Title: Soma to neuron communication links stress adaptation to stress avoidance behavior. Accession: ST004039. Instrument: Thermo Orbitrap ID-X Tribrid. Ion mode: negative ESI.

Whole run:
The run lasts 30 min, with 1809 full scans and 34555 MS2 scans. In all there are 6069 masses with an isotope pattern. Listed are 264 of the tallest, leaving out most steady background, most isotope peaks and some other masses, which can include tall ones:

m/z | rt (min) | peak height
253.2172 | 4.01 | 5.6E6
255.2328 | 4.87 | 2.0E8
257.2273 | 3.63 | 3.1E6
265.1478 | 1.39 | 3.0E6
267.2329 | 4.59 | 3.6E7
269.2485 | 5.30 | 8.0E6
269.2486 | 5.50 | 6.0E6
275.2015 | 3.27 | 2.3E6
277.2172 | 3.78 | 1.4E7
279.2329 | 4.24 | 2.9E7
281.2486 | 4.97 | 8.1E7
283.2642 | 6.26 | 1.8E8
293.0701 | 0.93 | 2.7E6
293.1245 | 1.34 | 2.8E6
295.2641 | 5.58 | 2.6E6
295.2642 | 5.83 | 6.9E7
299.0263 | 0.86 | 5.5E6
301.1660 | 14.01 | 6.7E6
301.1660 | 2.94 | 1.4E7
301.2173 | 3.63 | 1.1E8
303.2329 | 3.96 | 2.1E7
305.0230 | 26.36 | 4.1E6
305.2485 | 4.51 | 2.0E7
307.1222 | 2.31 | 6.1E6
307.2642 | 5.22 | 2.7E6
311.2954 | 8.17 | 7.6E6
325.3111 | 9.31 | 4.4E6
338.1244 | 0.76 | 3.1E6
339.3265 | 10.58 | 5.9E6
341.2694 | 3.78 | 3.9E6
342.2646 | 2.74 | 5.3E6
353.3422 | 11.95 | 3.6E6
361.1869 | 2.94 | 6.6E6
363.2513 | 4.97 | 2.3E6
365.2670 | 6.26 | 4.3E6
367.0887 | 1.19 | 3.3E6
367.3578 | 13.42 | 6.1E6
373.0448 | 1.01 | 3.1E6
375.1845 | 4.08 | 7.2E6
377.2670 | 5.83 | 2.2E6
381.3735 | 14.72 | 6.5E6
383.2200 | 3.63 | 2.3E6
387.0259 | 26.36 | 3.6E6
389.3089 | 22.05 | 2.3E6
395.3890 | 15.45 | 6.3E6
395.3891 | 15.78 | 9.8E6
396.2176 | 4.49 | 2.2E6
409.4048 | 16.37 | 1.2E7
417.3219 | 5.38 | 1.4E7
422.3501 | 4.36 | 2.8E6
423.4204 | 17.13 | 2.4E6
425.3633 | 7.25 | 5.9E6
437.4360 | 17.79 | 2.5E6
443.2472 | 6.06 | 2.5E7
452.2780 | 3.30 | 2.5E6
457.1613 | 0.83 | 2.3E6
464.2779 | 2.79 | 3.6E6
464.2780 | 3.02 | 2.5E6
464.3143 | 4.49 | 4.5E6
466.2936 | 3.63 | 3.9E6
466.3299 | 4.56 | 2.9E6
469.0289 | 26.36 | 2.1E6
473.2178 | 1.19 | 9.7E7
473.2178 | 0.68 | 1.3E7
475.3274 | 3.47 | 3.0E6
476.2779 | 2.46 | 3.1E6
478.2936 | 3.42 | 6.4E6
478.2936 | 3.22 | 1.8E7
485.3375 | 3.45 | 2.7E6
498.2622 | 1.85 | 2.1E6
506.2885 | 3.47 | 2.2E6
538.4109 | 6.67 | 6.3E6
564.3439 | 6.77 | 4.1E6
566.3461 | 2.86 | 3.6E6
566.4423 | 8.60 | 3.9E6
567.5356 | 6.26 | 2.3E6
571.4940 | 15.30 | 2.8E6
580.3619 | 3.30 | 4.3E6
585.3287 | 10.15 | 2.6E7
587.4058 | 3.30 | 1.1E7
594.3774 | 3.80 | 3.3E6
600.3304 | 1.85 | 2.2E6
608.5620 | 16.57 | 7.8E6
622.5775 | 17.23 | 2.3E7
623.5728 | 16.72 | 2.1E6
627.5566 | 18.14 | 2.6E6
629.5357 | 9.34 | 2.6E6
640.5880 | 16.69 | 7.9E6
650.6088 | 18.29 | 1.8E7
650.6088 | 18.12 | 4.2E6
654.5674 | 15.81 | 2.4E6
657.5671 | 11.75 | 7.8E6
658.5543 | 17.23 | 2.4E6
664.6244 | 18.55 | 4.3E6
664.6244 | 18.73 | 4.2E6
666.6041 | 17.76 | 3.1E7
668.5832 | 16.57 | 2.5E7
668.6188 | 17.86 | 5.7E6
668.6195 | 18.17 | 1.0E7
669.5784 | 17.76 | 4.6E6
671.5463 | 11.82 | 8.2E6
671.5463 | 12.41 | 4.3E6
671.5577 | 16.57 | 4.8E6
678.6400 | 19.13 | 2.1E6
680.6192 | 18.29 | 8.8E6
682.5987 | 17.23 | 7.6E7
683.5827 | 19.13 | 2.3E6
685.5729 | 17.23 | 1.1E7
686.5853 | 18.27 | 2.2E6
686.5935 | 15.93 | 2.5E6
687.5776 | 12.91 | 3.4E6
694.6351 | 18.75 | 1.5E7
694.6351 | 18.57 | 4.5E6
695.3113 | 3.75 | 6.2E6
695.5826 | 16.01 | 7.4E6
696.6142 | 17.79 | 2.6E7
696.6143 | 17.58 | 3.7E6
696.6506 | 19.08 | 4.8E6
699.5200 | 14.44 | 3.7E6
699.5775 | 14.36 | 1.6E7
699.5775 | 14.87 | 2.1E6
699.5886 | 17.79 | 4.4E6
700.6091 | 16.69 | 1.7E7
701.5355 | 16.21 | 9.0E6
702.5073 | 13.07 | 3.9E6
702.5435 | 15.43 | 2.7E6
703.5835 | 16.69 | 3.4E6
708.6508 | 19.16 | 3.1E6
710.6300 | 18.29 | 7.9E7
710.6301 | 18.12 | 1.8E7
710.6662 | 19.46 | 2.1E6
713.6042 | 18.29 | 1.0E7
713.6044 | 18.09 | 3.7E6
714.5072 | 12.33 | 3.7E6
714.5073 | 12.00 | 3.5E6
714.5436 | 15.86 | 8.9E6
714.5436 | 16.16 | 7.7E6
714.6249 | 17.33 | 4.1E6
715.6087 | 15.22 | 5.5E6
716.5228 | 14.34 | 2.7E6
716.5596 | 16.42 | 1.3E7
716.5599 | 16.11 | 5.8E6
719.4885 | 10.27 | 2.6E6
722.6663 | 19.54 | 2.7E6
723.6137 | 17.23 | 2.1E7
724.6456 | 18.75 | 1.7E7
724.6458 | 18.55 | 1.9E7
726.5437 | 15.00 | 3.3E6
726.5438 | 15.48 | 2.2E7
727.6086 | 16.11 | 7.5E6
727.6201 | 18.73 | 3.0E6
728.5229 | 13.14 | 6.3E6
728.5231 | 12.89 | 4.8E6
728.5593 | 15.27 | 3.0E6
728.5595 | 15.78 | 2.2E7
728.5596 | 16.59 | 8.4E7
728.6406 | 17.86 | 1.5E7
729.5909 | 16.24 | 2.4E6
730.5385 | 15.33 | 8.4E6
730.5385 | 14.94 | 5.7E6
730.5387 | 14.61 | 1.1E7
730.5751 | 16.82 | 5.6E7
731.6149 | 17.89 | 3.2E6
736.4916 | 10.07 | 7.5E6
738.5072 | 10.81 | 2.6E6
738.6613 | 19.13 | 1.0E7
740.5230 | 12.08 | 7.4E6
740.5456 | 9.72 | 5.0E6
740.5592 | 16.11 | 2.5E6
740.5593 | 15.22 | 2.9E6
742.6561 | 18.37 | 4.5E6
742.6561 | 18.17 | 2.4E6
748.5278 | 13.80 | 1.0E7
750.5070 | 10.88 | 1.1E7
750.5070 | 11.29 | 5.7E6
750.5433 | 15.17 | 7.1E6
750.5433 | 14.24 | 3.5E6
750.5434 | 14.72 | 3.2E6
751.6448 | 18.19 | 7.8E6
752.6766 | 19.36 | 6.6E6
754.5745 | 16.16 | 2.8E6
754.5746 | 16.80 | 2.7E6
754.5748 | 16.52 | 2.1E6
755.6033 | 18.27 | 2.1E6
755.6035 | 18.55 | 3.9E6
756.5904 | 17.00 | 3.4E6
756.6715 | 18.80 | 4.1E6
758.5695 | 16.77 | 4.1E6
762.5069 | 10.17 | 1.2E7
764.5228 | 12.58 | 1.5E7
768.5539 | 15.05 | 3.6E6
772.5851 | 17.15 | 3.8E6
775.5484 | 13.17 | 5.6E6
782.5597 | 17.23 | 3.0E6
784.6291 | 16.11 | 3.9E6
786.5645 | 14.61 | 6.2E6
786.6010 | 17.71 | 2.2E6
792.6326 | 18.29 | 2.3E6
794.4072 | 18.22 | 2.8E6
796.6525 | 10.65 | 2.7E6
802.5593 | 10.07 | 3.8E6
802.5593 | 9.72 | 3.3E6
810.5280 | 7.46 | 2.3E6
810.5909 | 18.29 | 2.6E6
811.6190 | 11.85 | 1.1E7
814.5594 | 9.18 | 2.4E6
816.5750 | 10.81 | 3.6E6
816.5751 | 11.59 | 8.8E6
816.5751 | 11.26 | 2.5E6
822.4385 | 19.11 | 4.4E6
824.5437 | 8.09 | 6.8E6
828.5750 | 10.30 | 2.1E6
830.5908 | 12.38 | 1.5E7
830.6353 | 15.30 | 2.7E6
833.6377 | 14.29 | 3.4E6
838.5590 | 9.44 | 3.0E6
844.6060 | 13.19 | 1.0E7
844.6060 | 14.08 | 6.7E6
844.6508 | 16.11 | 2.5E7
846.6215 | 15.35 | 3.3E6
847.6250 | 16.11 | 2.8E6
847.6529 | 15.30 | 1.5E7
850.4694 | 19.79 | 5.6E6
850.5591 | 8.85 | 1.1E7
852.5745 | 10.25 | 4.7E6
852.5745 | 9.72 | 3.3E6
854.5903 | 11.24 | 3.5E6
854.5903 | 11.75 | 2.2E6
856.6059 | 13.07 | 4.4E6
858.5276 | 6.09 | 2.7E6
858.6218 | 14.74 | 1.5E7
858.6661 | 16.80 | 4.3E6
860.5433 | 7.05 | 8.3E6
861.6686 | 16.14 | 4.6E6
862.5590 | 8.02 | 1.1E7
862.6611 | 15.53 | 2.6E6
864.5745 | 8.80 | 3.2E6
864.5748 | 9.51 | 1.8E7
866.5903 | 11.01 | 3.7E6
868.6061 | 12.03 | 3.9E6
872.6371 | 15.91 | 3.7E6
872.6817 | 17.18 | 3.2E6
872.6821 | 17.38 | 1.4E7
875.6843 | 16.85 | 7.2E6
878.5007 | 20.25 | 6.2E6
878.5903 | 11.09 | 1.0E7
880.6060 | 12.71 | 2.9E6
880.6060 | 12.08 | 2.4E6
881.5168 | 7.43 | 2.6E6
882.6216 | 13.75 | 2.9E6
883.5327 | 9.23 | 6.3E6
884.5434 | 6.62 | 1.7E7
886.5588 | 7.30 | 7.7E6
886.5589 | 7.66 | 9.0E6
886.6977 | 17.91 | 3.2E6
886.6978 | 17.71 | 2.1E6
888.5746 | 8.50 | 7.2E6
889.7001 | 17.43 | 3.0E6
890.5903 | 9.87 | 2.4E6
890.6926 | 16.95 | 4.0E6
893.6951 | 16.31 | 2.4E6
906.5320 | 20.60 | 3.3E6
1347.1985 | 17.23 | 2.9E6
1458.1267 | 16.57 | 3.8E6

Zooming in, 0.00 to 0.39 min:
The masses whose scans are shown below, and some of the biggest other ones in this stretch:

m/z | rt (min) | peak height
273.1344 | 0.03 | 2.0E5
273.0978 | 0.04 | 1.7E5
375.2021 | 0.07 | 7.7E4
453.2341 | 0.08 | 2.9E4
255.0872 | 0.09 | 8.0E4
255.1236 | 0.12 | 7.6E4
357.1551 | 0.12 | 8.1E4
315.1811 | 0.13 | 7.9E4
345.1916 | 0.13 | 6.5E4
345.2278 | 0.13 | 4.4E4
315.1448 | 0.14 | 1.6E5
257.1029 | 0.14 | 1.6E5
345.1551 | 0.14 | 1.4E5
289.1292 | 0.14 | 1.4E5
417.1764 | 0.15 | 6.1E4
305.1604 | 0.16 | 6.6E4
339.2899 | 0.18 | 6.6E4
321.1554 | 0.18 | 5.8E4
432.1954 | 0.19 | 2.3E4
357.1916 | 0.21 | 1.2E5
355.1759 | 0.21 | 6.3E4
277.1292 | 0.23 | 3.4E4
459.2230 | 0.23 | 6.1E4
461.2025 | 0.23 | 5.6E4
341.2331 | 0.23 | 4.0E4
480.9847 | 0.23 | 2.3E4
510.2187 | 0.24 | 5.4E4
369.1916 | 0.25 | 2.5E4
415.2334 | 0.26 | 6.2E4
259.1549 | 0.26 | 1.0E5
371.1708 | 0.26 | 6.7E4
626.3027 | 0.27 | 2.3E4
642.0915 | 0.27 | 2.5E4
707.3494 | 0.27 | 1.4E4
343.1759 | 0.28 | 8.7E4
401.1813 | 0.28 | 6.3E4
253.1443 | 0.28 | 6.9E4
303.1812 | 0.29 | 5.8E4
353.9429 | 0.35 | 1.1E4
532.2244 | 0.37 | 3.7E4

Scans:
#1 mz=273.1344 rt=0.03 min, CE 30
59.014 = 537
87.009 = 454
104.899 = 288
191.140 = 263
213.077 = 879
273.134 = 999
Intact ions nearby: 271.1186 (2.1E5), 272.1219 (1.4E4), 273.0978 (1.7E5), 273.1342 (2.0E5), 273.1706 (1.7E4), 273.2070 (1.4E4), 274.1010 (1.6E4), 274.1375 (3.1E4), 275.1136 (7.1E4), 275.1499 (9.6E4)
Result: Composition C13H21O6-; not identified further. This scan alone may not settle the call. The spectrum may be mixed.
Fragment ions: m/z 273.134 C13H21O6- (precursor) | m/z 213.077 C10H13O5- (C3H8O lost) | m/z 87.009 C3H3O3- | m/z 59.014 C2H3O2-

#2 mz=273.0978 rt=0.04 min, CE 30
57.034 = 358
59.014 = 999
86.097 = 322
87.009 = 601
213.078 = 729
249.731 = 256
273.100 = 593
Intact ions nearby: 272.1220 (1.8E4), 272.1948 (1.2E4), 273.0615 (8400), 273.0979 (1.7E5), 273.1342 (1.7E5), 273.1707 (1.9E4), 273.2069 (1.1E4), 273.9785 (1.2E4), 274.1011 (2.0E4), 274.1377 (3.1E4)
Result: Composition C12H17O7-; not identified further.
Fragment ions: m/z 273.100 C12H17O7- (precursor) | m/z 87.009 C3H3O3- | m/z 59.014 C2H3O2- | m/z 57.034 C3H5O-

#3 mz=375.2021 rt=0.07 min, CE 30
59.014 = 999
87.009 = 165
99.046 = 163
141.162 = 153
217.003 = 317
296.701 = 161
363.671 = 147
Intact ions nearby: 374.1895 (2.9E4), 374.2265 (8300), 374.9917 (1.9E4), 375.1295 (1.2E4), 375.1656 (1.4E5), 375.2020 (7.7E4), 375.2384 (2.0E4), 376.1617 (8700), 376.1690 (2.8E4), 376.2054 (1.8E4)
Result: Ion formula probably C18H31O8-. The spectrum may be mixed.
Fragment ions: m/z 99.046 C5H7O2- | m/z 87.009 C3H3O3- | m/z 59.014 C2H3O2-

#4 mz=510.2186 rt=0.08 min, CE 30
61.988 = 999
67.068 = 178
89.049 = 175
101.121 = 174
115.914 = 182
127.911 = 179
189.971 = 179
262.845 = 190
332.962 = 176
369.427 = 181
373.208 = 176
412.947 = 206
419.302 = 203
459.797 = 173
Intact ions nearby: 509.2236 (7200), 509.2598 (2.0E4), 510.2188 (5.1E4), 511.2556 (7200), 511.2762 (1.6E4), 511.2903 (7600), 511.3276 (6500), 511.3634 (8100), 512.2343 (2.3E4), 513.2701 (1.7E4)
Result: Unassigned.

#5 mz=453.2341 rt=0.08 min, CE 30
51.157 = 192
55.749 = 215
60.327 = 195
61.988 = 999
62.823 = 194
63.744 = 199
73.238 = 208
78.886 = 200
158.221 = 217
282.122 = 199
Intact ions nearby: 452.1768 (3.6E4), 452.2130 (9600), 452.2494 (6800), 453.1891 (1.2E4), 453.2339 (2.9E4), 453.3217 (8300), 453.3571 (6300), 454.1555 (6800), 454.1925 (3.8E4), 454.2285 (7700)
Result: Ion formula probably C20H37O11-. Another ion of the same compound would help confirm this. Much of the strong signal is not assigned to this ion. The spectrum may be mixed.

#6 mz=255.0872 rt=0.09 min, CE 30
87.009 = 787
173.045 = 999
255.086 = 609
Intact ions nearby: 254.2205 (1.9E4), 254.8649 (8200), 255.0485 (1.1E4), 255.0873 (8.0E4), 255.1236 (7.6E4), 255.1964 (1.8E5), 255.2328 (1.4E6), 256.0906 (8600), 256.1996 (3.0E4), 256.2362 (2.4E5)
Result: Composition C12H15O6-; not identified further.
Fragment ions: m/z 255.086 C12H15O6- (precursor) | m/z 173.045 C7H9O5- (C5H6O lost) | m/z 87.009 C3H3O3-

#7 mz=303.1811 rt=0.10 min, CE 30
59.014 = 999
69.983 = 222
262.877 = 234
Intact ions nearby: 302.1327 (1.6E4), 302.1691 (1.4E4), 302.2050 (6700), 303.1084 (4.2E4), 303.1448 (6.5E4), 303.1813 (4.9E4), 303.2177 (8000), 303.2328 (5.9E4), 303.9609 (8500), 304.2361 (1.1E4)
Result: Composition C15H27O6-; not identified further.
Fragment ions: m/z 59.014 C2H3O2-

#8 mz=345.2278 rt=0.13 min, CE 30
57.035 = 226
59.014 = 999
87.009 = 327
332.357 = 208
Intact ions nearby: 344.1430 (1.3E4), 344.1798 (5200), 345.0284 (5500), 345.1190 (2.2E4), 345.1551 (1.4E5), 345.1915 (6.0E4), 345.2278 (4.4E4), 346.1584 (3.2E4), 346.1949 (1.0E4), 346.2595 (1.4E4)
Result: Composition C18H33O6-; not identified further.
Fragment ions: m/z 87.009 C3H3O3- | m/z 59.014 C2H3O2- | m/z 57.035 C3H5O-

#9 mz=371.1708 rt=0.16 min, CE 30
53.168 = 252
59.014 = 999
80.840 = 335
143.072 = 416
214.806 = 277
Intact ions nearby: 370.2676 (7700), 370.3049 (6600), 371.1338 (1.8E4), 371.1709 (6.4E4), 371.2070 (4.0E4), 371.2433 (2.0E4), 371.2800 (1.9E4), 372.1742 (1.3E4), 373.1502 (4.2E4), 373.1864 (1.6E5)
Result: Composition C18H27O8-; not identified further. The spectrum may be mixed.
Fragment ions: m/z 143.072 C7H11O3- | m/z 59.014 C2H3O2-

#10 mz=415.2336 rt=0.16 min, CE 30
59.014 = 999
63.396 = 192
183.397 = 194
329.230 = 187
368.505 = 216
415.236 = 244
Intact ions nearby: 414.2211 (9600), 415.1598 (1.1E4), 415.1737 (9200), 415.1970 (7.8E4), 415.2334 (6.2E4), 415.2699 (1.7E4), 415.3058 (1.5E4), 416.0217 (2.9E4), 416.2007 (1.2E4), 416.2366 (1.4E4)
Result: Composition C21H35O8-; not identified further. This scan alone may not settle the call. The spectrum may be mixed.
Fragment ions: m/z 415.236 C21H35O8- (precursor) | m/z 59.014 C2H3O2-

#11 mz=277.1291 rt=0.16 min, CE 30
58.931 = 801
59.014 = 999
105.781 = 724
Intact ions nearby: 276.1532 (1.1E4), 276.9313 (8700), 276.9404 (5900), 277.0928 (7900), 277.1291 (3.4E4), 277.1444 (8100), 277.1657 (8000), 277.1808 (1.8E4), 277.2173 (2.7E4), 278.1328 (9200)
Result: Composition C12H21O7-; not identified further. This scan alone may not settle the call. The spectrum may be mixed.

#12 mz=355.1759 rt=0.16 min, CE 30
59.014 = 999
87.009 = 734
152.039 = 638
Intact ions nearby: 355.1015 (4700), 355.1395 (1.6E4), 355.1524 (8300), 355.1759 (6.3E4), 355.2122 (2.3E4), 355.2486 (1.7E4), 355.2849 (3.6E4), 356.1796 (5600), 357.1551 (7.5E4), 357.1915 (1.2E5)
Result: Composition C18H27O7-; not identified further. This scan alone may not settle the call. The spectrum may be mixed.
Fragment ions: m/z 87.009 C3H3O3- | m/z 59.014 C2H3O2-

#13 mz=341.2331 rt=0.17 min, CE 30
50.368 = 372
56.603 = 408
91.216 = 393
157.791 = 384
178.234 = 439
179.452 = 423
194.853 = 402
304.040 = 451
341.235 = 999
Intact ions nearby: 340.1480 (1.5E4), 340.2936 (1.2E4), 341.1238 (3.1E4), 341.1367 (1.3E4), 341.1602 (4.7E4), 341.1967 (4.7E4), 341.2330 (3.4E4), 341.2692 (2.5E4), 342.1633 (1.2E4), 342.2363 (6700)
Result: Composition C19H33O5-; not identified further. This scan alone may not settle the call. Much of the strong signal is not assigned to this ion. The spectrum may be mixed.

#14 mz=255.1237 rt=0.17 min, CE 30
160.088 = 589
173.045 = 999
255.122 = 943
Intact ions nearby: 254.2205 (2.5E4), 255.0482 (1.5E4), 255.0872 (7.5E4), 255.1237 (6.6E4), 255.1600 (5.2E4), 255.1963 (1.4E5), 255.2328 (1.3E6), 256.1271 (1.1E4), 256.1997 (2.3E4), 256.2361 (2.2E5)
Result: Composition C13H19O5-; not identified further. This scan alone may not settle the call. The spectrum may be mixed.
Fragment ions: m/z 255.122 C13H19O5- (precursor) | m/z 173.045 C7H9O5- (C6H10 lost)

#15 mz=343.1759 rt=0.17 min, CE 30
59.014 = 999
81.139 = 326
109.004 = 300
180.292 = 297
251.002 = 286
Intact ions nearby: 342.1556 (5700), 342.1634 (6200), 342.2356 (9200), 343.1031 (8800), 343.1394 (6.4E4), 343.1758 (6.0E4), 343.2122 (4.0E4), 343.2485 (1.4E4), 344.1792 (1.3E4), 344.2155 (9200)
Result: Ion formula probably C17H27O7-. Much of the strong signal is not assigned to this ion. The spectrum may be mixed.

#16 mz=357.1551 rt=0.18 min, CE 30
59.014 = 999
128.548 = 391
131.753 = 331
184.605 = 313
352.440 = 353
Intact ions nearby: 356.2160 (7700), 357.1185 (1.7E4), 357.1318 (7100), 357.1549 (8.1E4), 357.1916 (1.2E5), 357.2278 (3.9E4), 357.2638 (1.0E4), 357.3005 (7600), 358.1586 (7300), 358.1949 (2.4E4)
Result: Composition C17H25O8-; not identified further. This scan alone may not settle the call. Much of the strong signal is not assigned to this ion. The spectrum may be mixed.

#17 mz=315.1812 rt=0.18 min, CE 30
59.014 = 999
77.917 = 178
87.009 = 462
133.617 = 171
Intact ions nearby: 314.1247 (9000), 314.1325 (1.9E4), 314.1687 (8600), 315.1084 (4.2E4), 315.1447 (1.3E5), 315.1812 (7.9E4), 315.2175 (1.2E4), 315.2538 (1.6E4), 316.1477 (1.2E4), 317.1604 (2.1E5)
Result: Composition C16H27O6-; not identified further. The spectrum may be mixed.
Fragment ions: m/z 87.009 C3H3O3- | m/z 59.014 C2H3O2-

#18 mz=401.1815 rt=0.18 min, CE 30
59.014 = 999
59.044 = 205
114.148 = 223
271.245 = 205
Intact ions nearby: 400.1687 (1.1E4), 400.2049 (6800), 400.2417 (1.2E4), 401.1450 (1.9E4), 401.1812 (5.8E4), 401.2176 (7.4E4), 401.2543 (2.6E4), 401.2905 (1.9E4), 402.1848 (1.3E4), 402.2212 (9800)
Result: Composition C19H29O9-; not identified further. This scan alone may not settle the call. The spectrum may be mixed.
Fragment ions: m/z 59.014 C2H3O2-

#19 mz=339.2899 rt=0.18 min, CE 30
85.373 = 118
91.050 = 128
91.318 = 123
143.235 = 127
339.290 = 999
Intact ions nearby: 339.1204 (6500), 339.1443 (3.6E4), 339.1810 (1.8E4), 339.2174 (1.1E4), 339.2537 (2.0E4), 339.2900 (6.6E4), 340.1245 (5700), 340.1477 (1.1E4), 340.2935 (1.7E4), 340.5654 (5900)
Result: Ion formula probably C21H39O3-. This scan alone may not settle the call. The spectrum may be mixed.

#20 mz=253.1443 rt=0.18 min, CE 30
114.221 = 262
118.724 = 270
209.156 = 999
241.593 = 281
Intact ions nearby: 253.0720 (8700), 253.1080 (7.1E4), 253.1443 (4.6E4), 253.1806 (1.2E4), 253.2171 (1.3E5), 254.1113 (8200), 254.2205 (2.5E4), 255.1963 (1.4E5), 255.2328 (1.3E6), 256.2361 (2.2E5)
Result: Composition C14H21O4-; not identified further. This scan alone may not settle the call. The spectrum may be mixed.

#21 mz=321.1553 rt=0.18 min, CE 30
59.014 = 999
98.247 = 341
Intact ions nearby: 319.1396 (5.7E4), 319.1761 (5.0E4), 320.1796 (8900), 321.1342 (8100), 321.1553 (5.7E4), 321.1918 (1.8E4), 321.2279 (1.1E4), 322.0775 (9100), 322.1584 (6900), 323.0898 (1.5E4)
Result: Composition C14H25O8-; not identified further. This scan alone may not settle the call.
Fragment ions: m/z 59.014 C2H3O2-

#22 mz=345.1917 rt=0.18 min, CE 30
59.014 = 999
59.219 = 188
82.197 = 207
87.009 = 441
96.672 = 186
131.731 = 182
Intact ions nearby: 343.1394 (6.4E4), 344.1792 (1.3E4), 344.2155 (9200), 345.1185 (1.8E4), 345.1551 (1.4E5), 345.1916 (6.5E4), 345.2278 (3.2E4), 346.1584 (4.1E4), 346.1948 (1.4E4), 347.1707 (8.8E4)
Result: Composition C17H29O7-; not identified further. The spectrum may be mixed.
Fragment ions: m/z 87.009 C3H3O3- | m/z 59.014 C2H3O2-

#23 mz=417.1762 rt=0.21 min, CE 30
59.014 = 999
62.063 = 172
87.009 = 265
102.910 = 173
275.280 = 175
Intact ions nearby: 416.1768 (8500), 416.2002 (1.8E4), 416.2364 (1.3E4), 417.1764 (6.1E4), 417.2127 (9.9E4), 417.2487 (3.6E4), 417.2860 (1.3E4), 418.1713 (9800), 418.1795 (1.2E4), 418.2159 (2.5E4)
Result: Composition C19H29O10-; not identified further.
Fragment ions: m/z 87.009 C3H3O3- | m/z 59.014 C2H3O2-

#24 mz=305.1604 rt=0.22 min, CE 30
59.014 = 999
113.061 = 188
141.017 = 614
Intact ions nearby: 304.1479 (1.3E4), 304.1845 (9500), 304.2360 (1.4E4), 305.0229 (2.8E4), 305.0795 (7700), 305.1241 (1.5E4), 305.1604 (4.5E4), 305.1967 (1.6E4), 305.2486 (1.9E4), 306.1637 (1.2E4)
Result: Ion formula probably C14H25O7-. This scan alone may not settle the call. The spectrum may be mixed.
Fragment ions: m/z 113.061 C6H9O2- | m/z 59.014 C2H3O2-

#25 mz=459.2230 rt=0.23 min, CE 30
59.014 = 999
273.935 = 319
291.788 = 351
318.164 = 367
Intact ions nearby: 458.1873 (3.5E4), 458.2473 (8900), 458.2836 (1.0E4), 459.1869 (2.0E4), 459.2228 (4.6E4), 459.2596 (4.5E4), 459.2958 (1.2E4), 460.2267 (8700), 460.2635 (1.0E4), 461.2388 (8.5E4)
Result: Ion formula probably C22H35O10-. This scan alone may not settle the call. Much of the strong signal is not assigned to this ion. The spectrum may be mixed.

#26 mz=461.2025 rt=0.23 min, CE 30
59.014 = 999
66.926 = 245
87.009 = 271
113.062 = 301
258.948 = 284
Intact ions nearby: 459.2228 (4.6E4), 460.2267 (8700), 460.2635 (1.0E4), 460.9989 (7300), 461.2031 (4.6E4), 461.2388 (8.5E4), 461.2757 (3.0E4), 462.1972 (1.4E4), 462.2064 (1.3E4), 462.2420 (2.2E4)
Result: Ion formula probably C21H33O11-. The spectrum may be mixed.
Fragment ions: m/z 113.062 C6H9O2- | m/z 87.009 C3H3O3- | m/z 59.014 C2H3O2-

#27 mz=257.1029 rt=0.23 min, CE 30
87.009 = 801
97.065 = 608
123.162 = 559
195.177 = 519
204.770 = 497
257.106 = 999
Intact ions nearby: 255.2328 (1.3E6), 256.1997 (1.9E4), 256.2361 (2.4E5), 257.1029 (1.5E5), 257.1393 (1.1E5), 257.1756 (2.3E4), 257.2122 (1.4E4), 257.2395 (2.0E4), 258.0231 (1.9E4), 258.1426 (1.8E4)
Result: Composition C12H17O6-; not identified further. This scan alone may not settle the call. The spectrum may be mixed.

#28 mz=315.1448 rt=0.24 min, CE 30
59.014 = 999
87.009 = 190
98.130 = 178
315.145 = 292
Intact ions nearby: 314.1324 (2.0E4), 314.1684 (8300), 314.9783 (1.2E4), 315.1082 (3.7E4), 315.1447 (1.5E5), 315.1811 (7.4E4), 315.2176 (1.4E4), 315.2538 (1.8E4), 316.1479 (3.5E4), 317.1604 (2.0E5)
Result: Ion formula probably C15H23O7-. This scan alone may not settle the call. The spectrum may be mixed.
Fragment ions: m/z 315.145 C15H23O7- (precursor) | m/z 87.009 C3H3O3- | m/z 59.014 C2H3O2-

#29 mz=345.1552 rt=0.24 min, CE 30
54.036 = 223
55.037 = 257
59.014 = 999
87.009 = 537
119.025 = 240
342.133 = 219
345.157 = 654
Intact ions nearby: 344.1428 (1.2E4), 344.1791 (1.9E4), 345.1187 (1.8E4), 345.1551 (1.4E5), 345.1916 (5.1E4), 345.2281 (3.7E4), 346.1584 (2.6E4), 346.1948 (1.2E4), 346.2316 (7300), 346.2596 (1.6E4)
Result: Composition C16H25O8-; not identified further. This scan alone may not settle the call.
Fragment ions: m/z 345.157 C16H25O8- (precursor) | m/z 87.009 C3H3O3- | m/z 59.014 C2H3O2-

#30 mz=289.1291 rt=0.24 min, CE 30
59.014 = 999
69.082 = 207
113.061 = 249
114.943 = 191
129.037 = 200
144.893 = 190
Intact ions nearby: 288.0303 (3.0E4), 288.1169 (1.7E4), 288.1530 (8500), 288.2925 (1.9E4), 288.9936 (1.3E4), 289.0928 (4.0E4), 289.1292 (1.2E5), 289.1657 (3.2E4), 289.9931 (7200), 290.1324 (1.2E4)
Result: Composition C13H21O7-; not identified further. This scan alone may not settle the call.
Fragment ions: m/z 113.061 C6H9O2- | m/z 59.014 C2H3O2-

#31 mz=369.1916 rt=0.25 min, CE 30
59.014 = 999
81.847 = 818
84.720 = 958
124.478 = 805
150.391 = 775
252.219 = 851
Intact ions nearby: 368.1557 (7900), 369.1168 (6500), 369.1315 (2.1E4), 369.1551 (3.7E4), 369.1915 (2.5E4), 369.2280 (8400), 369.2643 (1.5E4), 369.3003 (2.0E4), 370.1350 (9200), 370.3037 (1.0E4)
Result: Ion formula probably C19H29O7-. Another ion of the same compound would help confirm this. Much of the strong signal is not assigned to this ion. The spectrum may be mixed.

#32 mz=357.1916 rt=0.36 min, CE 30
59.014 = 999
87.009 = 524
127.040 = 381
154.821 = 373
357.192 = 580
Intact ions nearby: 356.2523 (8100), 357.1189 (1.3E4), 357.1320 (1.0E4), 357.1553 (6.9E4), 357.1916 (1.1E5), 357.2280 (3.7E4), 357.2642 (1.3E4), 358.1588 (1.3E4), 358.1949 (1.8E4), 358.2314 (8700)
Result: Composition C18H29O7-; not identified further.
Fragment ions: m/z 357.192 C18H29O7- (precursor) | m/z 127.040 C6H7O3- | m/z 87.009 C3H3O3- | m/z 59.014 C2H3O2-

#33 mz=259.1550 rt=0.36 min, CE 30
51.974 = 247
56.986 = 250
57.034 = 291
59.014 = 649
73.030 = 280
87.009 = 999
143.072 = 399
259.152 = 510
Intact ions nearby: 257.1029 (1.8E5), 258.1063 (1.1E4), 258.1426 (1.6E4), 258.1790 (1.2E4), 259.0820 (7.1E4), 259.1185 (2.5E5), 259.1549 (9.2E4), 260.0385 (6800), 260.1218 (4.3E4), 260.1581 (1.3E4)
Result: Formula candidates: C13H23O5- 0.93. Top candidate: [M-H]- of C13H24O5. Assuming C13H23O5-: assigned product ions: 143.072 C7H11O3-, 87.009 C3H3O3-, 73.030 C3H5O2-, 59.014 C2H3O2-, 57.034 C3H5O-. The spectrum may be mixed.

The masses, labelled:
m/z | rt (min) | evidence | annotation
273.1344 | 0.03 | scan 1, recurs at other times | probably C13H21O6- (the spectrum may be mixed) (perhaps background, or a peak's tail)
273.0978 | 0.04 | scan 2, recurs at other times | C12H17O7- (perhaps background, or a peak's tail)
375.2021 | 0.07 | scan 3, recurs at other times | tentatively C18H31O8- (the spectrum may be mixed) (perhaps background, or a peak's tail)
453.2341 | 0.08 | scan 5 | tentatively C20H37O11- (the spectrum may be mixed)
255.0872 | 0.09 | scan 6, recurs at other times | C12H15O6- (perhaps background, or a peak's tail)
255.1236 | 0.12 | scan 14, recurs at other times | probably C13H19O5- (the spectrum may be mixed) (perhaps background, or a peak's tail)
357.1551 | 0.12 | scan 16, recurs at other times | probably C17H25O8- (the spectrum may be mixed) (perhaps background, or a peak's tail)
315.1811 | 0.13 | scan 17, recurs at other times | C16H27O6- (the spectrum may be mixed) (perhaps background, or a peak's tail)
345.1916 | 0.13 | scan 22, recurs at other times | C17H29O7- (the spectrum may be mixed) (perhaps background, or a peak's tail)
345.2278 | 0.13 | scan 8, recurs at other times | C18H33O6- (perhaps background, or a peak's tail)
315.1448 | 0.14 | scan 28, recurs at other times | tentatively C15H23O7- (the spectrum may be mixed) (perhaps background, or a peak's tail)
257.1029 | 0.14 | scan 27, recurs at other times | probably C12H17O6- (the spectrum may be mixed) (perhaps background, or a peak's tail)
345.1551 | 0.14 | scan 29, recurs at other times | probably C16H25O8- (perhaps background, or a peak's tail)
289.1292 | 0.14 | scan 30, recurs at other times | probably C13H21O7- (perhaps background, or a peak's tail)
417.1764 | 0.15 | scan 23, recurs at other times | C19H29O10- (perhaps background, or a peak's tail)
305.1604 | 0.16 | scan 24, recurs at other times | tentatively C14H25O7- (the spectrum may be mixed) (perhaps background, or a peak's tail)
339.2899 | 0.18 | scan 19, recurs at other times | tentatively C21H39O3- (the spectrum may be mixed) (perhaps background, or a peak's tail)
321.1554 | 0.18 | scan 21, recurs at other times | probably C14H25O8- (perhaps background, or a peak's tail)
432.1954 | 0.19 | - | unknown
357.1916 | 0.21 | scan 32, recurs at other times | C18H29O7- (perhaps background, or a peak's tail)
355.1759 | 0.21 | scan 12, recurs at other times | probably C18H27O7- (the spectrum may be mixed) (perhaps background, or a peak's tail)
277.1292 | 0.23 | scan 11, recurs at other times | probably C12H21O7- (the spectrum may be mixed) (perhaps background, or a peak's tail)
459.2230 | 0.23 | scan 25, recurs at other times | tentatively C22H35O10- (the spectrum may be mixed) (perhaps background, or a peak's tail)
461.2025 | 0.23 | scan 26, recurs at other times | tentatively C21H33O11- (the spectrum may be mixed) (perhaps background, or a peak's tail)
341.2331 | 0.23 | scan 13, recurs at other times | probably C19H33O5- (the spectrum may be mixed) (perhaps background, or a peak's tail)
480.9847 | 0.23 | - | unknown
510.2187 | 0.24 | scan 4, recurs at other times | unknown (perhaps background, or a peak's tail)
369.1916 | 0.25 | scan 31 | tentatively C19H29O7- (the spectrum may be mixed)
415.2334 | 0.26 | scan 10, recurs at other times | probably C21H35O8- (the spectrum may be mixed) (perhaps background, or a peak's tail)
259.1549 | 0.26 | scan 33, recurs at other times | unknown (perhaps background, or a peak's tail)
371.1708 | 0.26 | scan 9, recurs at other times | C18H27O8- (the spectrum may be mixed) (perhaps background, or a peak's tail)
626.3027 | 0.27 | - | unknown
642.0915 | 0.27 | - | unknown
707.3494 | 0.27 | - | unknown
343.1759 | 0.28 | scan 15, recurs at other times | tentatively C17H27O7- (the spectrum may be mixed) (perhaps background, or a peak's tail)
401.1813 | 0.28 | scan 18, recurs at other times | probably C19H29O9- (the spectrum may be mixed) (perhaps background, or a peak's tail)
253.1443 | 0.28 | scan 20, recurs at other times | probably C14H21O4- (the spectrum may be mixed) (perhaps background, or a peak's tail)
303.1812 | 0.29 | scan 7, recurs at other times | C15H27O6- (perhaps background, or a peak's tail)
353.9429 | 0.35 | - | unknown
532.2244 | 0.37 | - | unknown